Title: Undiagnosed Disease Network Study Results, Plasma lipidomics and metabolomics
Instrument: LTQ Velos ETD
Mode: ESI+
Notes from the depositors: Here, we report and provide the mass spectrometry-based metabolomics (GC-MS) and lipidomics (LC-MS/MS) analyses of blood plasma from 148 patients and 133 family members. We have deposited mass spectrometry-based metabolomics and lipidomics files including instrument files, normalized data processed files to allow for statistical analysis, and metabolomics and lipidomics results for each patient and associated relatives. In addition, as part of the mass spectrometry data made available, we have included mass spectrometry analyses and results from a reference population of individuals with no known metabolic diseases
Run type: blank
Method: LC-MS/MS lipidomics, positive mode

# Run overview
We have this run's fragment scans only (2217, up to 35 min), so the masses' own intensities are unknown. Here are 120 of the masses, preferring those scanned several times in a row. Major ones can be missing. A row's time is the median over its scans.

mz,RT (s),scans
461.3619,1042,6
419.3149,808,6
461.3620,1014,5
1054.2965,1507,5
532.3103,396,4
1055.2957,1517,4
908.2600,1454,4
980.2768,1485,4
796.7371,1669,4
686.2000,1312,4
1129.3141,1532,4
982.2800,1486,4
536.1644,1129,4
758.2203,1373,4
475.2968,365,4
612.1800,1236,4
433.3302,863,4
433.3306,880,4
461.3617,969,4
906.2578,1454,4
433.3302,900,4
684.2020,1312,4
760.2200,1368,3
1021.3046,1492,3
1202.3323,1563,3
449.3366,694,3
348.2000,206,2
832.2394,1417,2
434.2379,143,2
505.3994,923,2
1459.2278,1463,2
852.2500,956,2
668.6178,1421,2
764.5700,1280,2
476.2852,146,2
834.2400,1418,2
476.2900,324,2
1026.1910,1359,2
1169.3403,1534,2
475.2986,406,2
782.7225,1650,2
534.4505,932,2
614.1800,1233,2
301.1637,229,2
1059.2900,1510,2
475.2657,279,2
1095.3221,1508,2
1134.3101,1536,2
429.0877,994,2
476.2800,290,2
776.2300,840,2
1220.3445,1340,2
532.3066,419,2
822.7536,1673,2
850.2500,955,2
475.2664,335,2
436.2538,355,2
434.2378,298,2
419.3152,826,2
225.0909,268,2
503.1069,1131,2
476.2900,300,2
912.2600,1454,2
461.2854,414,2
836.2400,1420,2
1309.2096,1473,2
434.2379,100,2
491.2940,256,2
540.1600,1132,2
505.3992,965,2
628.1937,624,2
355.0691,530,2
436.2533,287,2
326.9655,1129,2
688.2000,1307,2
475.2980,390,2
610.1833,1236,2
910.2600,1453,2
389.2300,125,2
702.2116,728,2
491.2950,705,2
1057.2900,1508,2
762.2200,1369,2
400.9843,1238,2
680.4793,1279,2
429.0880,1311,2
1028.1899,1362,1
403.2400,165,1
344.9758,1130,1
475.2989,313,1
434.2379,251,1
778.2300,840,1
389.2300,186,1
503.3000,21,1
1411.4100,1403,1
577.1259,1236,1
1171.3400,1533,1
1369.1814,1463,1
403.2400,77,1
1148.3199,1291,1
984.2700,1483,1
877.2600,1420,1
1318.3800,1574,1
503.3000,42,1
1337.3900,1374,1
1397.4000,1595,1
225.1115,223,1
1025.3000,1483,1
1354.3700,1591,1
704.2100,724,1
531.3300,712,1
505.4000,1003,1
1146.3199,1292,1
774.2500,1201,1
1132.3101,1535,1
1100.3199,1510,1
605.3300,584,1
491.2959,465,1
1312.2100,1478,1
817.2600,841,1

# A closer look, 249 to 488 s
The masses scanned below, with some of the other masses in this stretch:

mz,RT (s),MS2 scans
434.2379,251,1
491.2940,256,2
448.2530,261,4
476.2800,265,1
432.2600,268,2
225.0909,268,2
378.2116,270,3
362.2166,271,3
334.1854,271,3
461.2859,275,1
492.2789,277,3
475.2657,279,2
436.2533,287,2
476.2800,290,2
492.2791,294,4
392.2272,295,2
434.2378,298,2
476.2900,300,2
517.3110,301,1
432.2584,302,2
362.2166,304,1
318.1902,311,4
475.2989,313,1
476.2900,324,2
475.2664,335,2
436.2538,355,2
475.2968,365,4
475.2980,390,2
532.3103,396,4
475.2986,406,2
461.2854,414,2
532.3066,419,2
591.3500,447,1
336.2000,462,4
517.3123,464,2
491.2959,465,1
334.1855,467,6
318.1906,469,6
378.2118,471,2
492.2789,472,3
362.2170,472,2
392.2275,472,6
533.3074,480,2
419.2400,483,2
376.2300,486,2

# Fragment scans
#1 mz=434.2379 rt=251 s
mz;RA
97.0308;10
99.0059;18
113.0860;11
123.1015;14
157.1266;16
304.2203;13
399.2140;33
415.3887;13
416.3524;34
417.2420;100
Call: Tentative composition C20H36NO9+. A better scan would help confirm this. Some main peaks are unassigned, so the spectrum may be mixed.

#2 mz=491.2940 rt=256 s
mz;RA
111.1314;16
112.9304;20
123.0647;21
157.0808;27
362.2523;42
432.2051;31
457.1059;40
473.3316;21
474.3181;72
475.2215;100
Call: Neutral losses: C5H7NO3 to 362.2523. Fragments with one fitting formula: 123.0647 C4H11O4+.

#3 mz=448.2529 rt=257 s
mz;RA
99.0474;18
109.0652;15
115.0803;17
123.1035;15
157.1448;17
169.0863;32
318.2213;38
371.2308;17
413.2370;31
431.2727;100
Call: Fragments with one fitting formula: 157.1448 C7H17N4+.

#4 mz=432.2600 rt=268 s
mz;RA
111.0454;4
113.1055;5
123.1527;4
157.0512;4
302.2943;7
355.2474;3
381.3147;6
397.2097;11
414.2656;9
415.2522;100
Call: Tentative composition C21H38NO8+. A better scan would help confirm this. Some main peaks are unassigned, so the spectrum may be mixed.

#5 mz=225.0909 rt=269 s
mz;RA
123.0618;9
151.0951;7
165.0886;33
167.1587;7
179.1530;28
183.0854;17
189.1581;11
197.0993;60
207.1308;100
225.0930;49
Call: The ion is C15H13O2+. A better scan would help confirm this. Some main peaks are unassigned, so the spectrum may be mixed.

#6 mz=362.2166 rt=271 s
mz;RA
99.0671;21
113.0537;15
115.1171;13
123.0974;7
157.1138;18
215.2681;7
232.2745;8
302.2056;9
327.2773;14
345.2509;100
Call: The ion is C17H32NO7+. A better scan would help confirm this. Some main peaks are unassigned, so the spectrum may be mixed.

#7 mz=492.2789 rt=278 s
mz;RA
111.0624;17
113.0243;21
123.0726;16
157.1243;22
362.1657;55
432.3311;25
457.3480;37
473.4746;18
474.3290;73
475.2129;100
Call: The ion is C23H42NO10+. A better scan would help confirm this.

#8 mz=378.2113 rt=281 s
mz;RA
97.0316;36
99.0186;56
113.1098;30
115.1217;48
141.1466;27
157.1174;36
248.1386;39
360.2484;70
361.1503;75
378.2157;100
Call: Fragments with one fitting formula: 99.0186 C3H3N2O2+.

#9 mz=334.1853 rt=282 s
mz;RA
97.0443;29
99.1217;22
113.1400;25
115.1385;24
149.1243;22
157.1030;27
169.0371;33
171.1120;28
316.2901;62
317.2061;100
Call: The ion is C15H28NO7+. A better scan would help confirm this. Some main peaks are unassigned, so the spectrum may be mixed.

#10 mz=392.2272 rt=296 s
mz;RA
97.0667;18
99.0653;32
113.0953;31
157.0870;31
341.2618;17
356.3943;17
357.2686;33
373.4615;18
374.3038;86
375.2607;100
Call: Tentative composition C18H34NO8+. A better scan would help confirm this.

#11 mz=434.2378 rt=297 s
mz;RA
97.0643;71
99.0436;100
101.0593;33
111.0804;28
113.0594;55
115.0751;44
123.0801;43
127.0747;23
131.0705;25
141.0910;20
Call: Tentative composition C20H36NO9+.

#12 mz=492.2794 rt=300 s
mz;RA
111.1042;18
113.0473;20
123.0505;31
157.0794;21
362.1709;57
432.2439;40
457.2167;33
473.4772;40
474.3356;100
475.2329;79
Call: The ion is C23H42NO10+. A better scan would help confirm this.

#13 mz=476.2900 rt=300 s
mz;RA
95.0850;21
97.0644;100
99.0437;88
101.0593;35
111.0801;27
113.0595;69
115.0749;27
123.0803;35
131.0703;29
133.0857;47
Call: Fragments with one fitting formula: 133.0857 C6H13O3+, 123.0803 C8H11O+, 113.0595 C6H9O2+, 99.0437 C5H7O2+, 97.0644 C6H9O+. Ranked ion formulas (unconfirmed): C29H38N3O3+, score 0.53. The first would be C29H37N3O3 as [M+H]+.

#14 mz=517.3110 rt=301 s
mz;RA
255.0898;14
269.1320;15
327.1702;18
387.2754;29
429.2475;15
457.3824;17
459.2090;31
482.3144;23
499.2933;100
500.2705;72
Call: Tentative composition C25H45N2O9+. Another ion of the same compound would help confirm this.

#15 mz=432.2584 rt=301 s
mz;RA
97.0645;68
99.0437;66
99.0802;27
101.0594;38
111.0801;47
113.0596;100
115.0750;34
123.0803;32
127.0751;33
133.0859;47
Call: Ion C21H38NO8+, likely [M+NH4]+ of C21H34O8; structure open. A better scan would help confirm this.

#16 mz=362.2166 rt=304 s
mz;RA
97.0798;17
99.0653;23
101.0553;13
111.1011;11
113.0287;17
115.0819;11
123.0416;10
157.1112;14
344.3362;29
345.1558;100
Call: The ion is C17H32NO7+. A better scan would help confirm this. Some main peaks are unassigned, so the spectrum may be mixed.

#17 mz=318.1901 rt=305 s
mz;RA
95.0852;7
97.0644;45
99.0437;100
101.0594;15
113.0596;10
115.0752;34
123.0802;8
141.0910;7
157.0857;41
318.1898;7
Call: Ion C15H28NO6+, likely [M+NH4]+ of C15H24O6; structure open.
Candidates for C15H24O6 [M+NH4]+, with the chance of each: CC=COC1C(C2COC(C)(C)O2)OC2OC(C)(C)OC21 0.11 | other 0.89

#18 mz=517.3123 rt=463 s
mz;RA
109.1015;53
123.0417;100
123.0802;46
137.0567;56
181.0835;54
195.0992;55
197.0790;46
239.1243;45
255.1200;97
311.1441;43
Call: Fragments with one fitting formula: 123.0802 C8H11O+, 109.1015 C8H13+.

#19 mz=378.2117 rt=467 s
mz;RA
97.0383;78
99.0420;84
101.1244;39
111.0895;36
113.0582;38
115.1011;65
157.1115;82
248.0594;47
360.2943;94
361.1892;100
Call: No annotation.

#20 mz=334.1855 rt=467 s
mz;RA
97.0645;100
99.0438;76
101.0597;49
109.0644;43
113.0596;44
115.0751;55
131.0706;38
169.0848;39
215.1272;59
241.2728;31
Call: Ion C15H28NO7+, likely [M+NH4]+ of C15H24O7; structure open. A better scan would help confirm this.

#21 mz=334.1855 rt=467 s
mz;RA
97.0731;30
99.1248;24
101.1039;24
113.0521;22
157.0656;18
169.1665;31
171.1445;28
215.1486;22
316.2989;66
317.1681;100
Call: The ion is C15H28NO7+. A better scan would help confirm this.

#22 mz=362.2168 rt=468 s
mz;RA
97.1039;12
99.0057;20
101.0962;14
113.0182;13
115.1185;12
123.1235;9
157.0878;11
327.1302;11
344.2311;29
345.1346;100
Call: The ion is C17H32NO7+. A better scan would help confirm this.

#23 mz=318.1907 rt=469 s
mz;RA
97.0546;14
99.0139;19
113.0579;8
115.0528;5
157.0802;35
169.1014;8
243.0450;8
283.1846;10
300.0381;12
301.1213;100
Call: The ion is C15H28NO6+. A better scan would help confirm this. Some main peaks are unassigned, so the spectrum may be mixed.

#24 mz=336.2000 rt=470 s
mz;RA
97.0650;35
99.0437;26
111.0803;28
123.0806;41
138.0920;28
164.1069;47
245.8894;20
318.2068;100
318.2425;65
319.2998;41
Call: Fragments with one fitting formula: 164.1069 C10H14NO+, 123.0806 C8H11O+, 111.0803 C7H11O+, 99.0437 C5H7O2+, 97.0650 C6H9O+.

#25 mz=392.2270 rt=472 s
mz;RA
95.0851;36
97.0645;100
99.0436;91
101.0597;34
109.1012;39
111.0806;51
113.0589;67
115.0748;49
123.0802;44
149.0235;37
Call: Tentative composition C18H34NO8+.

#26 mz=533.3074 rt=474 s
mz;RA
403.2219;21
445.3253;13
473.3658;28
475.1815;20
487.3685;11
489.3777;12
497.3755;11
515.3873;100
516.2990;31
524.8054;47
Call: Tentative composition C25H45N2O10+. Another ion of the same compound would help confirm this.

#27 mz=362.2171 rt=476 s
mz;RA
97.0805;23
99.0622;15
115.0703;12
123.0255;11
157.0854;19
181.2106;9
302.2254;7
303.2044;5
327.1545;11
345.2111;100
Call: The ion is C17H32NO7+. A better scan would help confirm this.

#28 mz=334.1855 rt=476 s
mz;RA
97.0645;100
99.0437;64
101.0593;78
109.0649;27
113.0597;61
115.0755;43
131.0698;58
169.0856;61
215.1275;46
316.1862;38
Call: Ion C15H28NO7+, likely [M+NH4]+ of C15H24O7; structure open. A better scan would help confirm this.

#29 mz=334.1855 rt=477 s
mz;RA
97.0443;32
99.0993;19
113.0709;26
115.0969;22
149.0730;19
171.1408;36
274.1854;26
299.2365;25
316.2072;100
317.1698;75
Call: The ion is C15H28NO7+. A better scan would help confirm this.

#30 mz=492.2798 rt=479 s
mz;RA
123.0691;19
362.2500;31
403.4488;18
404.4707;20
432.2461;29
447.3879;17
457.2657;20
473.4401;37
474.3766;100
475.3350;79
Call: The ion is C23H42NO10+. A better scan would help confirm this.

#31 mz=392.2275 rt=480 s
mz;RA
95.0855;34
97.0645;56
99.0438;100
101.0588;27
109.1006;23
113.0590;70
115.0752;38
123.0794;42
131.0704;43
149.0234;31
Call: Tentative composition C18H34NO8+.

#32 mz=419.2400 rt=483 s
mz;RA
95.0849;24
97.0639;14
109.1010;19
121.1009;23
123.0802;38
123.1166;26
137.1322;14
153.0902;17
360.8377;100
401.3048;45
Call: Fragments with one fitting formula: 137.1322 C10H17+, 123.1166 C9H15+, 123.0802 C8H11O+, 121.1009 C9H13+, 109.1010 C8H13+.

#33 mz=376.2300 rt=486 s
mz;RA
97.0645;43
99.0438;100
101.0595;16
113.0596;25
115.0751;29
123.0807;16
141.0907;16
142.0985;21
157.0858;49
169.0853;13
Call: Fragments with one fitting formula: 157.0858 C8H13O3+, 115.0751 C6H11O2+, 113.0596 C6H9O2+, 99.0438 C5H7O2+, 97.0645 C6H9O+. Ranked ion formulas (unconfirmed): C16H35NNaO7+, score 0.79. The first would be C16H35NO7 as [M+Na]+.

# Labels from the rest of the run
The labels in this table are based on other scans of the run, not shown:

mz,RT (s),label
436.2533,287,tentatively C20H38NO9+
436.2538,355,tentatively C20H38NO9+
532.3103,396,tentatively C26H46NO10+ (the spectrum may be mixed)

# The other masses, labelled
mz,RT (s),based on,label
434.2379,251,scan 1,tentatively C20H36NO9+ (the spectrum may be mixed)
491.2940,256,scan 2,unassigned
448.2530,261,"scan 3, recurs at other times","unassigned (perhaps background, or a peak's tail)"
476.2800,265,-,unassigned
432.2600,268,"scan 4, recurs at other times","tentatively C21H38NO8+ (the spectrum may be mixed) (perhaps background, or a peak's tail)"
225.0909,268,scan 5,probably C15H13O2+ (the spectrum may be mixed)
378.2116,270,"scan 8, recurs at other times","unassigned (perhaps background, or a peak's tail)"
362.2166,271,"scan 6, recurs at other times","probably C17H32NO7+ (the spectrum may be mixed) (perhaps background, or a peak's tail)"
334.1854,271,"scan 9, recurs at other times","probably C15H28NO7+ (the spectrum may be mixed) (perhaps background, or a peak's tail)"
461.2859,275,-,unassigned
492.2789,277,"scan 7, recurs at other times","probably C23H42NO10+ (perhaps background, or a peak's tail)"
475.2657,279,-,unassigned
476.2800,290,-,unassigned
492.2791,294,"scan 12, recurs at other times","probably C23H42NO10+ (perhaps background, or a peak's tail)"
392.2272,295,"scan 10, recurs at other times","tentatively C18H34NO8+ (perhaps background, or a peak's tail)"
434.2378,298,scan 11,tentatively C20H36NO9+
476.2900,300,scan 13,unassigned
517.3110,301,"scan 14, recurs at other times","tentatively C25H45N2O9+ (perhaps background, or a peak's tail)"
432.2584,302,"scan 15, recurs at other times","probably C21H34O8 [M+NH4]+ (perhaps background, or a peak's tail)"
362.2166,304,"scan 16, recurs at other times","probably C17H32NO7+ (the spectrum may be mixed) (perhaps background, or a peak's tail)"
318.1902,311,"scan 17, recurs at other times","probably C15H24O6 [M+NH4]+ (perhaps background, or a peak's tail)"
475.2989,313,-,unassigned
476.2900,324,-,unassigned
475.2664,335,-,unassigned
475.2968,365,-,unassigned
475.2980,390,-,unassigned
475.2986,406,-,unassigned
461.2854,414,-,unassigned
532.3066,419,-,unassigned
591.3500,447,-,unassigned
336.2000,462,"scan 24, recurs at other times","unassigned (perhaps background, or a peak's tail)"
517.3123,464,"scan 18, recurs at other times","unassigned (perhaps background, or a peak's tail)"
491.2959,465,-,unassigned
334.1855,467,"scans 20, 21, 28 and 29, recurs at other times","probably C15H24O7 [M+NH4]+ (perhaps background, or a peak's tail)"
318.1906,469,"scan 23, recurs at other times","probably C15H28NO6+ (the spectrum may be mixed) (perhaps background, or a peak's tail)"
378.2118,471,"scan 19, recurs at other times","unassigned (perhaps background, or a peak's tail)"
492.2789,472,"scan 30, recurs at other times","probably C23H42NO10+ (perhaps background, or a peak's tail)"
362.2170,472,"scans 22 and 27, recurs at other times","probably C17H32NO7+ (perhaps background, or a peak's tail)"
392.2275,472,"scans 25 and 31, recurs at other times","tentatively C18H34NO8+ (perhaps background, or a peak's tail)"
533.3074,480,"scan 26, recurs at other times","tentatively C25H45N2O10+ (perhaps background, or a peak's tail)"
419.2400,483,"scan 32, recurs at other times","unassigned (perhaps background, or a peak's tail)"
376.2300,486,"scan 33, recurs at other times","unassigned (perhaps background, or a peak's tail)"